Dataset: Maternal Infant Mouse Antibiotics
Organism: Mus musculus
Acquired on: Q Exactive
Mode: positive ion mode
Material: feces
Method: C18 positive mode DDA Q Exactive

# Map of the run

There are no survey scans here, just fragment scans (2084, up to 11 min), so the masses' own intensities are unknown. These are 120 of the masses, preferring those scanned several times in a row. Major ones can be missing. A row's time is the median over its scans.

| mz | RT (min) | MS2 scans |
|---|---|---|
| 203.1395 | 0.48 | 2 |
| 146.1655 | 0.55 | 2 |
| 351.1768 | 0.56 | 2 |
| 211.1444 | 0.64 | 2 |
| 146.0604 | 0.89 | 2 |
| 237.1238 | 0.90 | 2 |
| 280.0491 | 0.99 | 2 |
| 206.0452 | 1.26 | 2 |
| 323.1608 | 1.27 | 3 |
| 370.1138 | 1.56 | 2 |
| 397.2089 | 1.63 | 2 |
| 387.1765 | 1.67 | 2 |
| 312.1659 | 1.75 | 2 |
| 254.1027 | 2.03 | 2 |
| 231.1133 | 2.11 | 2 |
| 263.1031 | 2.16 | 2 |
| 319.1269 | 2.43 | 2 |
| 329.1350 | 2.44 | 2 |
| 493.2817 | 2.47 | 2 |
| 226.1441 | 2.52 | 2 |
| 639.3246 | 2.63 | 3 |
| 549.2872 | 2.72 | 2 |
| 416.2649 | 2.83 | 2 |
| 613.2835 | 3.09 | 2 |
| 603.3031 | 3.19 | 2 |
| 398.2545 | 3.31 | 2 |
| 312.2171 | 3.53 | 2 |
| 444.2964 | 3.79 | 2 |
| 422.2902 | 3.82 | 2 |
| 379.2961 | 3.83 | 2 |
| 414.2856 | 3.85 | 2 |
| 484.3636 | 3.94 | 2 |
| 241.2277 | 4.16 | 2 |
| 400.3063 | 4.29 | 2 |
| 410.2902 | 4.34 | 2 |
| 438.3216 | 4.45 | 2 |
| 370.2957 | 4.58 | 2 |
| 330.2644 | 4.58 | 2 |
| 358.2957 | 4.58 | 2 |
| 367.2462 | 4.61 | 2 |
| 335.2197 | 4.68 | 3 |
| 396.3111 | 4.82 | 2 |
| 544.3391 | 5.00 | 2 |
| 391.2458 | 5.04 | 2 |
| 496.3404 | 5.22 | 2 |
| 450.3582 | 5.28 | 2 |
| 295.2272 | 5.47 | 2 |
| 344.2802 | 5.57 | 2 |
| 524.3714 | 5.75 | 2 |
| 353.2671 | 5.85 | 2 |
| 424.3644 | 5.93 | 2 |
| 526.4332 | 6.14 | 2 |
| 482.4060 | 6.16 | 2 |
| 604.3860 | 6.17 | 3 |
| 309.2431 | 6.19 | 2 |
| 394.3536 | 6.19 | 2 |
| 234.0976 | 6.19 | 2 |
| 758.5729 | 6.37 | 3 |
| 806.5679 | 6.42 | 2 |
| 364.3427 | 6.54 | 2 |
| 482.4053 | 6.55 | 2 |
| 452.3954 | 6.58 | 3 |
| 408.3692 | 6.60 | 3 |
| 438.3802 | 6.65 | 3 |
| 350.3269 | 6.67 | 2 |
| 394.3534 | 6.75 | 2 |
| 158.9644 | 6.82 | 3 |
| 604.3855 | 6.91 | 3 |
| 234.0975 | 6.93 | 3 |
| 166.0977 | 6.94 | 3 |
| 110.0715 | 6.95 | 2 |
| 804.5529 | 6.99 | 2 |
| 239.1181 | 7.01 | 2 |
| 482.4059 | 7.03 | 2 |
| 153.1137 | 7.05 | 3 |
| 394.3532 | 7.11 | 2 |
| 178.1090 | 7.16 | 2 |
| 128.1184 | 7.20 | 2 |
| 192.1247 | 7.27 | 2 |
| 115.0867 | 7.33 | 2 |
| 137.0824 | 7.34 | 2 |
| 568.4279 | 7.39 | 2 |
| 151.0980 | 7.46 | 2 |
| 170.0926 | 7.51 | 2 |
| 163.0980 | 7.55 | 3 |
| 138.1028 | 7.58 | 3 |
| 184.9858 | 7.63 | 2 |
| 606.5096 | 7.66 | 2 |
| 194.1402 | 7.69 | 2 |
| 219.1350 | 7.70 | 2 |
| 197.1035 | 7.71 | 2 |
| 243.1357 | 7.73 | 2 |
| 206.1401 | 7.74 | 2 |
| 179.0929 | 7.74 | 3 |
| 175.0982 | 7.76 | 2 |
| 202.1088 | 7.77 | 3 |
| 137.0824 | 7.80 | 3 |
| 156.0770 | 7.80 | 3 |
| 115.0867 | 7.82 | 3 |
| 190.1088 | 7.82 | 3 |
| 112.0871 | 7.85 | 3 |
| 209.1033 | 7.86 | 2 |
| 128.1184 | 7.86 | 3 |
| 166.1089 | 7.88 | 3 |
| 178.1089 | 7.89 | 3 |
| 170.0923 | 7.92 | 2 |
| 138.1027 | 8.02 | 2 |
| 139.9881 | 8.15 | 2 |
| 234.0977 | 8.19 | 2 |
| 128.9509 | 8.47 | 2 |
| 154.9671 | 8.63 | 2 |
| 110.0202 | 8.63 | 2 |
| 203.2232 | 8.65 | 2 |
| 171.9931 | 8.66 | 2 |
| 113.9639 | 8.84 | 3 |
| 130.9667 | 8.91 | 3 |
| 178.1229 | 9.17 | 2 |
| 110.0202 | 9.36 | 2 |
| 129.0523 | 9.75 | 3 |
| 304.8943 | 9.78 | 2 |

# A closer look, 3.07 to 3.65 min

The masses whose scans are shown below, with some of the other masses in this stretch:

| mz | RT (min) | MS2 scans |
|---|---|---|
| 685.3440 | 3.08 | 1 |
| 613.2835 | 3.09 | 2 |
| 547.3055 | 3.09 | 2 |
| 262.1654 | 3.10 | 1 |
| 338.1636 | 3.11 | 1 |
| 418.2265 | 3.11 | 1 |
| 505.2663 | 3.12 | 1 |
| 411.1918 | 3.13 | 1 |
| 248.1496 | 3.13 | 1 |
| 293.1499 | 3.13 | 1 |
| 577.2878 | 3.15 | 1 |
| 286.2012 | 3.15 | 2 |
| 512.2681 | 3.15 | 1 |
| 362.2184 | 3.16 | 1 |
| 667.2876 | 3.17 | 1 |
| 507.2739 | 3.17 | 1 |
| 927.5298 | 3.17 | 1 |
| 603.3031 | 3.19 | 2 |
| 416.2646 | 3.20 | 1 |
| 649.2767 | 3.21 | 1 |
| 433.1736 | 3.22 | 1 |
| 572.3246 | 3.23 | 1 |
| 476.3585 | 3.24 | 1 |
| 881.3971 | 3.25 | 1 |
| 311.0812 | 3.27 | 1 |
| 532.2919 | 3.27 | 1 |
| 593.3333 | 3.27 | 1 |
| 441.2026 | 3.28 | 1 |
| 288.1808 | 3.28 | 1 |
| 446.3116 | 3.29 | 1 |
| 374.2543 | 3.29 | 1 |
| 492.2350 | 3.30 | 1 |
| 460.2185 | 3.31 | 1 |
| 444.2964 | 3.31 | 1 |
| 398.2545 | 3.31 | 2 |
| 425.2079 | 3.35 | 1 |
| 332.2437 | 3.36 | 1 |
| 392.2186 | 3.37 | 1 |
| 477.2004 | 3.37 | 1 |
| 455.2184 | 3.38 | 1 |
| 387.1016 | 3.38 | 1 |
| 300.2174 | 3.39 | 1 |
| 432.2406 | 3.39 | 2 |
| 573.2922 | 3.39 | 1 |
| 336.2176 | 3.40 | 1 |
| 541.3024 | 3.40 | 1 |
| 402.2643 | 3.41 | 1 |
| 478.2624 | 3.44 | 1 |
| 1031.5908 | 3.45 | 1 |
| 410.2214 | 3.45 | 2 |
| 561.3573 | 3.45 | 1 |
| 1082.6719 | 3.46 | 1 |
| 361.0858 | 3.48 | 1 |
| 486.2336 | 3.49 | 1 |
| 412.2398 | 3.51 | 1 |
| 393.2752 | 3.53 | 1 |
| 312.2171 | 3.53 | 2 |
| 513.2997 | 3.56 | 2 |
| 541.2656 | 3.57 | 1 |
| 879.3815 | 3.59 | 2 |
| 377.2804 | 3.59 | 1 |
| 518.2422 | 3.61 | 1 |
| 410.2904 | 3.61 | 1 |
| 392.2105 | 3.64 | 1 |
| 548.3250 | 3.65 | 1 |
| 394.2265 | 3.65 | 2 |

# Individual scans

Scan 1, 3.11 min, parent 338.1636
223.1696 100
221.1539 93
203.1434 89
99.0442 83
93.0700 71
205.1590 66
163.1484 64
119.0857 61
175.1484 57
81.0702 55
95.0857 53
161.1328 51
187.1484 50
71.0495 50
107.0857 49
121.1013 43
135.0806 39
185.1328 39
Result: Best ion formula, uncertain: C14H28NO6S+. The call may need more than this one scan. Estimated probability 0.61.
Peak assignments:
185.1328: C14H17+
175.1484: C13H19+
163.1484: C12H19+
161.1328: C12H17+
135.0806: C9H11O+
121.1013: C9H13+
119.0857: C9H11+
107.0857: C8H11+
99.0442: C5H7O2+
95.0857: C7H11+
93.0700: C7H9+
81.0702: C6H9+
71.0495: C4H7O+

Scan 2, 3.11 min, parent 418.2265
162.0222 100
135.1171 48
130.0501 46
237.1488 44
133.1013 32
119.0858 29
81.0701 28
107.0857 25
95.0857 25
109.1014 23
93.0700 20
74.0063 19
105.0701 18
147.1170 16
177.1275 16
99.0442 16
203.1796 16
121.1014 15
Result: Likely formula C20H35NO6S ([M+H]+, ion C20H36NO6S+). Estimated probability 0.88.
Peak assignments:
237.1488: C14H21O3+
203.1796: C15H23+
177.1275: C12H17O+
162.0222: C5H8NO3S+
147.1170: C11H15+
135.1171: C10H15+
133.1013: C10H13+
130.0501: C5H8NO3+
121.1014: C9H13+
119.0858: C9H11+
109.1014: C8H13+
107.0857: C8H11+
105.0701: C8H9+
99.0442: C5H7O2+
95.0857: C7H11+
93.0700: C7H9+
81.0701: C6H9+
74.0063: C2H4NS+
Structure candidates for C20H35NO6S [M+H]+, most likely first:
CC(=O)NC(CS(=O)CC=C(C)CCC=C(C)CCC(O)C(C)(C)O)C(=O)O (in silico), p=15%
other, p=85%

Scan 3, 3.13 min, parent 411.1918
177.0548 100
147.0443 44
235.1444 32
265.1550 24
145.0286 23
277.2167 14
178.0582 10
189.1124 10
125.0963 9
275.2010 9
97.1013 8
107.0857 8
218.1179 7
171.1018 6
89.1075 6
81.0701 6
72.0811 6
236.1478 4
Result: Likely COc1cc(C=CC(=O)NCCCCNC(=O)C=Cc2ccc(O)cc2)ccc1O (C23H26N2O5, [M+H]+). Estimated probability 0.71. Likely class: Cinnamic acids and derivatives.
Peak assignments:
265.1550: C14H21N2O3+
235.1444: C13H19N2O2+ (piece *NCCCCNC(=O)C=Cc1ccc(O)cc1)
218.1179: C13H16NO2+ (piece *CCCCNC(=O)C=Cc1ccc(O)cc1)
189.1124: C9H17O4+
177.0548: C10H9O3+ feruloyl acylium
171.1018: C9H15O3+
147.0443: C9H7O2+ coumaroyl acylium
145.0286: C9H5O2+
125.0963: C8H13O+
107.0857: C8H11+
97.1013: C7H13+
89.1075: C4H13N2+
81.0701: C6H9+
72.0811: C4H10N+
Structure candidates for C23H26N2O5 [M+H]+, most likely first:
COc1cc(C=CC(=O)NCCCCNC(=O)C=Cc2ccc(O)cc2)ccc1O, p=71%
Coumaroyl feruloylputrescine, COc1cc(C=CC(=O)N(CCCCN)C(=O)C=Cc2ccc(O)cc2)ccc1O, p=4%
other, p=25%

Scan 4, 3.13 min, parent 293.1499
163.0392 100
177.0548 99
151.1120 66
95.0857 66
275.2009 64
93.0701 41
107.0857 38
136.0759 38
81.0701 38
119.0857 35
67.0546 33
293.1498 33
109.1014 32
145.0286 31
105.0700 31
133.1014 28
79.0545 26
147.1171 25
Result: Best ion formula, uncertain: C15H21N2O4+. Estimated probability 0.53.
Peak assignments:
293.1498: precursor
177.0548: C10H9O3+
163.0392: C9H7O3+
151.1120: C10H15O+
147.1171: C11H15+
145.0286: C9H5O2+
136.0759: C8H10NO+
133.1014: C10H13+
119.0857: C9H11+
109.1014: C8H13+
107.0857: C8H11+
105.0700: C8H9+
95.0857: C7H11+
93.0701: C7H9+
81.0701: C6H9+
79.0545: C6H7+
67.0546: C5H7+

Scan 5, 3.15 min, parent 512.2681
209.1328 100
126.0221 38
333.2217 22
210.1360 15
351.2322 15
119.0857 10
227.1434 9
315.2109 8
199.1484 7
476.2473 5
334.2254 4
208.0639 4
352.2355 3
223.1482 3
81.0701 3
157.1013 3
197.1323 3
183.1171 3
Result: Likely formula C26H41NO7S ([M+H]+, ion C26H42NO7S+). Estimated probability 0.76. Likely class: Steroids and steroid derivatives.
Peak assignments:
476.2473: C26H38NO5S+ (2 H2O lost)
351.2322: C24H31O2+
333.2217: C24H29O+
315.2109: C24H27+
227.1434: C16H19O+
209.1328: C16H17+
208.0639: C7H14NO4S+
199.1484: C15H19+
126.0221: C2H8NO3S+
119.0857: C9H11+
Structure candidates for C26H41NO7S [M+H]+, most likely first:
CC(CCC(=O)NCCS(=O)(=O)O)C1CCC2C3C(O)CC4=CC(=O)CCC4(C)C3CC(O)C12C (in silico), p=11%
other, p=89%

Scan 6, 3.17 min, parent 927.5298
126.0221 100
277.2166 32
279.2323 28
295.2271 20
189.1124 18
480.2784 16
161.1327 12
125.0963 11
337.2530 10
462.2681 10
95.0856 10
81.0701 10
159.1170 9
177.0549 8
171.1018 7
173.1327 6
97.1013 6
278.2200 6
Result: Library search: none. No formula scored well. Low-mass fragments fit 173.1327 C13H17+, 171.1018 C9H15O3+, 161.1327 C12H17+, 159.1170 C12H15+, 125.0963 C8H13O+, 97.1013 C7H13+, 95.0856 C7H11+, 81.0701 C6H9+.

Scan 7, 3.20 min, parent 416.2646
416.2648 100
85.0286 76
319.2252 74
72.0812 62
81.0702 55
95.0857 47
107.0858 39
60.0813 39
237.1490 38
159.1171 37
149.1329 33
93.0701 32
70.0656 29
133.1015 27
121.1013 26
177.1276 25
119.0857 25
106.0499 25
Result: Likely formula C21H37NO7 ([M+H]+, ion C21H38NO7+). Estimated probability 0.91. Likely class: Fatty Acyls. This scan alone may not settle the call.
Peak assignments:
416.2648: precursor
237.1490: C14H21O3+
177.1276: C12H17O+
159.1171: C12H15+
149.1329: C11H17+
133.1015: C10H13+
121.1013: C9H13+
119.0857: C9H11+
107.0858: C8H11+
106.0499: C3H8NO3+
95.0857: C7H11+
93.0701: C7H9+
85.0286: C4H5O2+
81.0702: C6H9+
72.0812: C4H10N+
70.0656: C4H8N+
60.0813: C3H10N+

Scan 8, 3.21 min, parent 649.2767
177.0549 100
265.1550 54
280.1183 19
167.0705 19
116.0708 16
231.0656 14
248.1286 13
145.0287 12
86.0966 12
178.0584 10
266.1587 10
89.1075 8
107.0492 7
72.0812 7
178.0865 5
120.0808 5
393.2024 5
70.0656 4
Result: Likely formula C35H40N2O10 ([M+H]+, ion C35H41N2O10+). Estimated probability 0.81.
Peak assignments:
393.2024: C20H29N2O6+
280.1183: C14H18NO5+
265.1550: C14H21N2O3+
248.1286: C14H18NO3+
231.0656: C13H11O4+
178.0865: C10H12NO2+
177.0549: C10H9O3+
167.0705: C9H11O3+
145.0287: C9H5O2+
120.0808: C8H10N+
116.0708: C5H10NO2+
107.0492: C7H7O+
89.1075: C4H13N2+
86.0966: C5H12N+
72.0812: C4H10N+
70.0656: C4H8N+

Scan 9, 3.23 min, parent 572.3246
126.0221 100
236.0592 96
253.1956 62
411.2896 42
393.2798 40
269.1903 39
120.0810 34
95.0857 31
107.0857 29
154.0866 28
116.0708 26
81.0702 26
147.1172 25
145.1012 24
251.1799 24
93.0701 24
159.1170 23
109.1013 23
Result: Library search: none. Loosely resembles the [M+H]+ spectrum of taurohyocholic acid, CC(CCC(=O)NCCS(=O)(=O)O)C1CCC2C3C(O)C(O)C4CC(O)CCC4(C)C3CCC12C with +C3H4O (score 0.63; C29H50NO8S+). Tentative formulas, best first: C29H50NO8S+, score 0.26. Low-mass fragments fit 159.1170 C12H15+, 154.0866 C8H12NO2+, 147.1172 C11H15+, 145.1012 C11H13+, 120.0810 C8H10N+, 116.0708 C5H10NO2+, 109.1013 C8H13+, 107.0857 C8H11+, 95.0857 C7H11+, 93.0701 C7H9+, 81.0702 C6H9+. Possible markers: 120.0810 (phenylalanine immonium).

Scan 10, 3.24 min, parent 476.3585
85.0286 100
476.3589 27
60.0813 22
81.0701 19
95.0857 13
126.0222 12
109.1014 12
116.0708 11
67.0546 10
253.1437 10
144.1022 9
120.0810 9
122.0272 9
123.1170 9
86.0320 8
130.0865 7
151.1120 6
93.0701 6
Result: Tentatively the lipid CAR 18:0;O3 (C25H49NO7, [M+H]+). Estimated probability 0.79.
Peak assignments:
476.3589: precursor
253.1437: C14H21O4+
151.1120: C10H15O+
144.1022: C7H14NO2+
130.0865: C6H12NO2+
123.1170: C9H15+
120.0810: C8H10N+
116.0708: C5H10NO2+
109.1014: C8H13+
95.0857: C7H11+
93.0701: C7H9+
85.0286: C4H5O2+
81.0701: C6H9+
67.0546: C5H7+
60.0813: C3H10N+

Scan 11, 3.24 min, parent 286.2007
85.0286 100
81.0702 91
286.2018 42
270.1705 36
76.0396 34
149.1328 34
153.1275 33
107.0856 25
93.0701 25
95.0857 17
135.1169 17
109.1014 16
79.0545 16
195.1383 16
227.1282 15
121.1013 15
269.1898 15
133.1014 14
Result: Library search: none. No formula scored well. Neutral losses: C3H9N to 227.1282, C3H9NO2 to 195.1383. Low-mass fragments fit 153.1275 C10H17O+, 149.1328 C11H17+, 135.1169 C10H15+, 121.1013 C9H13+, 109.1014 C8H13+, 107.0856 C8H11+, 95.0857 C7H11+, 93.0701 C7H9+, 85.0286 C4H5O2+, 81.0702 C6H9+, 79.0545 C6H7+, 76.0396 C2H6NO2+.

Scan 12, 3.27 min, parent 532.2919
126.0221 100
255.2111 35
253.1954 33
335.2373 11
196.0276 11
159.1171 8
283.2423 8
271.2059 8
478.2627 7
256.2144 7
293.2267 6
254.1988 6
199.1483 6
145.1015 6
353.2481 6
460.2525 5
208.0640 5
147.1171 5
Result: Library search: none. No formula scored well. Low-mass fragments fit 159.1171 C12H15+, 147.1171 C11H15+, 145.1015 C11H13+.

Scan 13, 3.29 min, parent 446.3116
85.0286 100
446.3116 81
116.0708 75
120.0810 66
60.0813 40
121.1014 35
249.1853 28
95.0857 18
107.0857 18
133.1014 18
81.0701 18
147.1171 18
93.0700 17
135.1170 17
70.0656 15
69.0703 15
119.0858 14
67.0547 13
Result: Best ion formula, uncertain: C23H44NO7+. This ion alone may not settle the call. Estimated probability 0.77.
Peak assignments:
446.3116: precursor
147.1171: C11H15+
135.1170: C10H15+
133.1014: C10H13+
121.1014: C9H13+
120.0810: C8H10N+
119.0858: C9H11+
116.0708: C5H10NO2+
107.0857: C8H11+
95.0857: C7H11+
93.0700: C7H9+
85.0286: C4H5O2+
81.0701: C6H9+
70.0656: C4H8N+
69.0703: C5H9+
67.0547: C5H7+
60.0813: C3H10N+

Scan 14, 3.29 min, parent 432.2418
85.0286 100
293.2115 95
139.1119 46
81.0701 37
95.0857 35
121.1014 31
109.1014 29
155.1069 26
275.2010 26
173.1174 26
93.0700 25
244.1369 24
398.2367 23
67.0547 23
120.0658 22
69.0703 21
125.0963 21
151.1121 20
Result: Likely formula C21H37NO6S ([M+H]+, ion C21H38NO6S+). Estimated probability 0.72.
Peak assignments:
293.2115: C18H29O3+
275.2010: C18H27O2+
244.1369: C12H22NO2S+
173.1174: C9H17O3+
155.1069: C9H15O2+
151.1121: C10H15O+
139.1119: C9H15O+
125.0963: C8H13O+
121.1014: C9H13+
120.0658: C4H10NO3+
109.1014: C8H13+
95.0857: C7H11+
93.0700: C7H9+
85.0286: C4H5O2+
81.0701: C6H9+
69.0703: C5H9+
67.0547: C5H7+

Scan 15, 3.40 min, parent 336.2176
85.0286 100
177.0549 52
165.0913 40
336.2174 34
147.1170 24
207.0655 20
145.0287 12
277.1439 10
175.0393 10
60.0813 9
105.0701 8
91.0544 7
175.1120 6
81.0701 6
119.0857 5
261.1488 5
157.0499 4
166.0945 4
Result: Best ion formula, uncertain: C19H30NO4+. Estimated probability 0.70.
Peak assignments:
336.2174: precursor
277.1439: C16H21O4+ (C3H9N lost)
261.1488: C16H21O3+ (C3H9NO lost)
207.0655: C11H11O4+
177.0549: C10H9O3+
175.1120: C12H15O+
175.0393: C10H7O3+
165.0913: C10H13O2+
157.0499: C7H9O4+
147.1170: C11H15+
145.0287: C9H5O2+
119.0857: C9H11+
105.0701: C8H9+
91.0544: C7H7+
85.0286: C4H5O2+
81.0701: C6H9+
60.0813: C3H10N+

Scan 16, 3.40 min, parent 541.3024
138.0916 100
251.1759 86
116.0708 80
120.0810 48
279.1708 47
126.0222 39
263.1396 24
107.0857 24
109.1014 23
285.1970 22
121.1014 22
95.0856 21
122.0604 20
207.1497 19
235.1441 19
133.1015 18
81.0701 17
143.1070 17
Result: Best ion formula, uncertain: C29H41N4O6+. This scan alone may not settle the call. Estimated probability 0.73.
Peak assignments:
285.1970: C18H25N2O+
279.1708: C15H23N2O3+
263.1396: C14H19N2O3+
251.1759: C14H23N2O2+
235.1441: C13H19N2O2+
207.1497: C12H19N2O+
143.1070: C8H15O2+
138.0916: C8H12NO+
133.1015: C10H13+
122.0604: C7H8NO+
121.1014: C9H13+
120.0810: C8H10N+
116.0708: C5H10NO2+
109.1014: C8H13+
107.0857: C8H11+
95.0856: C7H11+
81.0701: C6H9+

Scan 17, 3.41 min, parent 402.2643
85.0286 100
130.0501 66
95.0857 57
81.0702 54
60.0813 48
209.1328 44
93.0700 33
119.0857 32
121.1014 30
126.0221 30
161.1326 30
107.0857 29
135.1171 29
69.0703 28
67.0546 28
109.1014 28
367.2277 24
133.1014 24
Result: Best ion formula, uncertain: C24H36NO4+. Estimated probability 0.79.
Peak assignments:
367.2277: C24H31O3+ (H2O + NH3 lost)
209.1328: C16H17+
161.1326: C12H17+
135.1171: C10H15+
133.1014: C10H13+
130.0501: C5H8NO3+
121.1014: C9H13+
119.0857: C9H11+
109.1014: C8H13+
107.0857: C8H11+
95.0857: C7H11+
93.0700: C7H9+
85.0286: C4H5O2+
81.0702: C6H9+
69.0703: C5H9+
67.0546: C5H7+
60.0813: C3H10N+

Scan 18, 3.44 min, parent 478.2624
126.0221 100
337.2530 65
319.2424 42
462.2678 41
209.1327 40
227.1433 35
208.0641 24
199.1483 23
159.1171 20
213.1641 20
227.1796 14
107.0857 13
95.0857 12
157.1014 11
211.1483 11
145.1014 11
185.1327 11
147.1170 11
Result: Tentatively CC(CCC(=O)NCCS(=O)(=O)O)C1CCC2C3C(O)CC4CC(=O)CCC4(C)C3CC(O)C12C or a related isomer (C26H43NO7S, [M+H-2H2O]+). Estimated probability 0.58.
Peak assignments:
337.2530: C24H33O+
319.2424: C24H31+
227.1796: C17H23+
227.1433: C16H19O+
213.1641: C16H21+
211.1483: C16H19+
209.1327: C16H17+
208.0641: C7H14NO4S+
199.1483: C15H19+
185.1327: C14H17+
159.1171: C12H15+
157.1014: C12H13+
147.1170: C11H15+
145.1014: C11H13+
126.0221: C2H8NO3S+
107.0857: C8H11+
95.0857: C7H11+

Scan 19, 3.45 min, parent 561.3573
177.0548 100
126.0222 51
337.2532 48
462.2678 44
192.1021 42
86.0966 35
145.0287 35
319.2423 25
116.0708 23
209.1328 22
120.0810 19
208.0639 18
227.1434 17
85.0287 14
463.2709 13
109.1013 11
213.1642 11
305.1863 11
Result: Best ion formula, uncertain: C28H53N2O7S+. The call may need more than this one scan. Estimated probability 0.64.
Peak assignments:
462.2678: C26H40NO4S+
337.2532: C16H37N2O3S+
319.2423: C16H35N2O2S+
305.1863: C17H25N2O3+
227.1434: C16H19O+
213.1642: C16H21+
208.0639: C7H14NO4S+
192.1021: C11H14NO2+
177.0548: C10H9O3+
145.0287: C9H5O2+
126.0222: C2H8NO3S+
120.0810: C8H10N+
116.0708: C5H10NO2+
109.1013: C8H13+
86.0966: C5H12N+
85.0287: C4H5O2+

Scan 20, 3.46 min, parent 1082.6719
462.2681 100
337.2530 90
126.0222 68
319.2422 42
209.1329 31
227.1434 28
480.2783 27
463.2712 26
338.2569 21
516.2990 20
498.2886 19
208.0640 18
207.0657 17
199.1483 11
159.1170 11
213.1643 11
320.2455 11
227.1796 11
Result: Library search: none. No formula scored well. Low-mass fragments fit 159.1170 C12H15+.

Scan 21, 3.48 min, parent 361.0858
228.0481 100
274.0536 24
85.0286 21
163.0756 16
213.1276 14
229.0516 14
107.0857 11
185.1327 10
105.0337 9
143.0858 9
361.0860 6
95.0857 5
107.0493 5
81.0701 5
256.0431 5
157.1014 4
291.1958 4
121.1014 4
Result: Best ion formula, uncertain: C17H17N2O5S+. Estimated probability 0.54.
Peak assignments:
361.0860: precursor
274.0536: C14H12NO3S+ (C3H5NO2 lost)
256.0431: C14H10NO2S+
228.0481: C13H10NOS+
213.1276: C15H17O+
185.1327: C14H17+
163.0756: C10H11O2+
157.1014: C12H13+
143.0858: C11H11+
107.0857: C8H11+
107.0493: C7H7O+
105.0337: C7H5O+
95.0857: C7H11+
85.0286: C4H5O2+
81.0701: C6H9+

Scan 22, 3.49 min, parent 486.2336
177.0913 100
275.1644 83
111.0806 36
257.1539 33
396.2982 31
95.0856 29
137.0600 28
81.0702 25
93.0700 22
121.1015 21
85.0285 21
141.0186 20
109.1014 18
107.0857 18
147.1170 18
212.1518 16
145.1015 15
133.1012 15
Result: Best ion formula, uncertain: C23H36NO10+. Estimated probability 0.70.
Peak assignments:
275.1644: C17H23O3+
257.1539: C17H21O2+
177.0913: C11H13O2+
147.1170: C11H15+
145.1015: C11H13+
141.0186: C6H5O4+
137.0600: C8H9O2+
133.1012: C10H13+
121.1015: C9H13+
111.0806: C7H11O+
109.1014: C8H13+
107.0857: C8H11+
95.0856: C7H11+
93.0700: C7H9+
85.0285: C4H5O2+
81.0702: C6H9+

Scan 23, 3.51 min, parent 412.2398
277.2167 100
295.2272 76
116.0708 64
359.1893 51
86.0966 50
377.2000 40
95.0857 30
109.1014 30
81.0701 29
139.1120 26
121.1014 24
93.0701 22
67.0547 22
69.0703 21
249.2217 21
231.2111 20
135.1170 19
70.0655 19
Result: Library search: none. No formula scored well. Low-mass fragments fit 139.1120 C9H15O+, 135.1170 C10H15+, 121.1014 C9H13+, 116.0708 C5H10NO2+, 109.1014 C8H13+, 95.0857 C7H11+, 93.0701 C7H9+, 86.0966 C5H12N+, 81.0701 C6H9+, 70.0655 C4H8N+, 69.0703 C5H9+, 67.0547 C5H7+. Possible markers: 86.0966 (leucine or isoleucine immonium), 70.0655 (proline immonium).

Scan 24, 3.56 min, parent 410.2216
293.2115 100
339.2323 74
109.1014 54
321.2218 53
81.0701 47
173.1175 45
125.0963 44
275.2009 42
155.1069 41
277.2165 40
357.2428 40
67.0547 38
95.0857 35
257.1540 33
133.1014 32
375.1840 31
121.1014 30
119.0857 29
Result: Best ion formula, uncertain: C18H36NO7S+. This scan alone may not settle the call. Estimated probability 0.76.
Peak assignments:
375.1840: C18H31O6S+ (H2O + NH3 lost)
257.1540: C17H21O2+
173.1175: C9H17O3+
155.1069: C9H15O2+
133.1014: C10H13+
125.0963: C8H13O+
121.1014: C9H13+
119.0857: C9H11+
109.1014: C8H13+
95.0857: C7H11+
81.0701: C6H9+
67.0547: C5H7+

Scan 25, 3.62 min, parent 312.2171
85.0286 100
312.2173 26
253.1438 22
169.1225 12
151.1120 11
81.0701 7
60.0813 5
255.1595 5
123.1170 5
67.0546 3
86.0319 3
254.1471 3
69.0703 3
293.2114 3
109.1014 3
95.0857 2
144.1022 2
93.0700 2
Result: Level 3: CAR 10:2 | C17H29NO4 | [M+H]+.
Peak assignments:
312.2173: precursor
255.1595: C14H23O4+ (C3H7N lost)
253.1438: C14H21O4+ (C3H9N lost)
169.1225: C10H17O2+
151.1120: C10H15O+
123.1170: C9H15+
85.0286: C4H5O2+
81.0701: C6H9+
60.0813: C3H10N+

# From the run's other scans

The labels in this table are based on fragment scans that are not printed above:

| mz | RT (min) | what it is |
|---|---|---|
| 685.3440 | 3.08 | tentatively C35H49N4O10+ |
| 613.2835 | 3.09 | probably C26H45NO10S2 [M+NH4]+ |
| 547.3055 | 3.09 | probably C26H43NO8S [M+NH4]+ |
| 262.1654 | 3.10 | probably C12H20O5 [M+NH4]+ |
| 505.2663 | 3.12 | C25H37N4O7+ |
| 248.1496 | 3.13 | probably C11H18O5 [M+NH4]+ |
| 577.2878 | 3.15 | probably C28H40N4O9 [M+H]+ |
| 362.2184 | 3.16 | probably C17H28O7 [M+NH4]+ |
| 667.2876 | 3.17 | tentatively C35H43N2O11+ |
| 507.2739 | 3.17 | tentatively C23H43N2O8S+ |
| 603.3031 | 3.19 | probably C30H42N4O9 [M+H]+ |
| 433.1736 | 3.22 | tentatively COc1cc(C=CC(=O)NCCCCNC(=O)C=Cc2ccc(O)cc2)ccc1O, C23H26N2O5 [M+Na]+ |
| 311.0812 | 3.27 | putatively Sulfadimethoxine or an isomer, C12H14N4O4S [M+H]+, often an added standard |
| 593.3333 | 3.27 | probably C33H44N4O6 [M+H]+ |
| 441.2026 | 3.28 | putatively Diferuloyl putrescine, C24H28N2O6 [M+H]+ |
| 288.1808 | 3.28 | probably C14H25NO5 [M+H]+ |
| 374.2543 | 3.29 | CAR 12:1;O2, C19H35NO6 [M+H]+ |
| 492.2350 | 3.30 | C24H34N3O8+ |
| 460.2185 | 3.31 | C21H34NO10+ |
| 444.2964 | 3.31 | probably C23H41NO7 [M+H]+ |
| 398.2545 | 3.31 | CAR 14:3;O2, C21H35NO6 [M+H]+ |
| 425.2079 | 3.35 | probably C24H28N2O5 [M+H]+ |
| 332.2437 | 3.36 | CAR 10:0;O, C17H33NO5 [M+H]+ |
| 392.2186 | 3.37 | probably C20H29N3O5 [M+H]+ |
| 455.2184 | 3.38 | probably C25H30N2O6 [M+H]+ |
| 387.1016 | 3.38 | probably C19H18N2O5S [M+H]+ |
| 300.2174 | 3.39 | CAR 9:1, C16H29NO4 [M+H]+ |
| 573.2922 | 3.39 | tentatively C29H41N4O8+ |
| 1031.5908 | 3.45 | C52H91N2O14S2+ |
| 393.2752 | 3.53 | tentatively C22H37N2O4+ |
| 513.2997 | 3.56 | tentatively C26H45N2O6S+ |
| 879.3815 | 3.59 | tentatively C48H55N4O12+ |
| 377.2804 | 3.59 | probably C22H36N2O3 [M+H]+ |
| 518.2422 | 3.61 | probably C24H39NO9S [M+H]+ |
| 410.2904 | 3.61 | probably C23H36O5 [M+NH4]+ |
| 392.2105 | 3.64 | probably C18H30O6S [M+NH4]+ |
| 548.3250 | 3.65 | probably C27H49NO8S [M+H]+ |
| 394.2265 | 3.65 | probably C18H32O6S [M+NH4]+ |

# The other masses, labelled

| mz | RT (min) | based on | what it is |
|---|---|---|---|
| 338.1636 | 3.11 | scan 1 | tentatively C14H28NO6S+ |
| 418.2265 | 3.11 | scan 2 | probably C20H35NO6S [M+H]+ |
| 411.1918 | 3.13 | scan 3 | likely COc1cc(C=CC(=O)NCCCCNC(=O)C=Cc2ccc(O)cc2)ccc1O, C23H26N2O5 [M+H]+ |
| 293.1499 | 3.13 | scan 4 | tentatively C15H21N2O4+ |
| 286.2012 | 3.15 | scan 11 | no label |
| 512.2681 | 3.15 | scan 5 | probably C26H41NO7S [M+H]+ |
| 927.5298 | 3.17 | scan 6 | no label |
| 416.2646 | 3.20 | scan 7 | probably C21H37NO7 [M+H]+ |
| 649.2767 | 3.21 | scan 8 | probably C35H40N2O10 [M+H]+ |
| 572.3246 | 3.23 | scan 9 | no label |
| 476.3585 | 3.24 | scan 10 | tentatively CAR 18:0;O3, C25H49NO7 [M+H]+ |
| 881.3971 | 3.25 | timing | probably [2M+H]+ of the molecule that gives 441.2026 (putatively Diferuloyl putrescine) |
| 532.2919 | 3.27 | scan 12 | no label |
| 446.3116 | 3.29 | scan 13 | tentatively C23H44NO7+ |
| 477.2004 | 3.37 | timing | probably [M+Na]+ of the molecule that gives 455.2184 (C25H30N2O6) |
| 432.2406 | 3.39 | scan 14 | probably C21H37NO6S [M+H]+ |
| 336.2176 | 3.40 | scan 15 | tentatively C19H30NO4+ |
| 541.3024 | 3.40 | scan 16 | tentatively C29H41N4O6+ |
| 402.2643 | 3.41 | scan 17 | tentatively C24H36NO4+ |
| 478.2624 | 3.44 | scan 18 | tentatively CC(CCC(=O)NCCS(=O)(=O)O)C1CCC2C3C(O)CC4CC(=O)CCC4(C)C3CC(O)C12C or an isomer, C26H43NO7S [M+H-2H2O]+ |
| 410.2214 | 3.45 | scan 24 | tentatively C18H36NO7S+ |
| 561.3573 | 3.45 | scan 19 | tentatively C28H53N2O7S+ |
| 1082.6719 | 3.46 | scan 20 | no label |
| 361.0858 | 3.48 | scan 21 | tentatively C17H17N2O5S+ |
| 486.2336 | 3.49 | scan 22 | tentatively C23H36NO10+ |
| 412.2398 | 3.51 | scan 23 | no label |
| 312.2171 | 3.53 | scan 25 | CAR 10:2, C17H29NO4 [M+H]+ |
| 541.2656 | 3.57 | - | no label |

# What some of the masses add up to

- At 3.28 min, 2 masses probably come from one molecule, putatively Diferuloyl putrescine (C24H28N2O6): 441.2026 [M+H]+ and 881.3971 [2M+H]+.
- At 3.38 min, 2 masses probably come from one molecule, C25H30N2O6: 455.2184 [M+H]+ and 477.2004 [M+Na]+.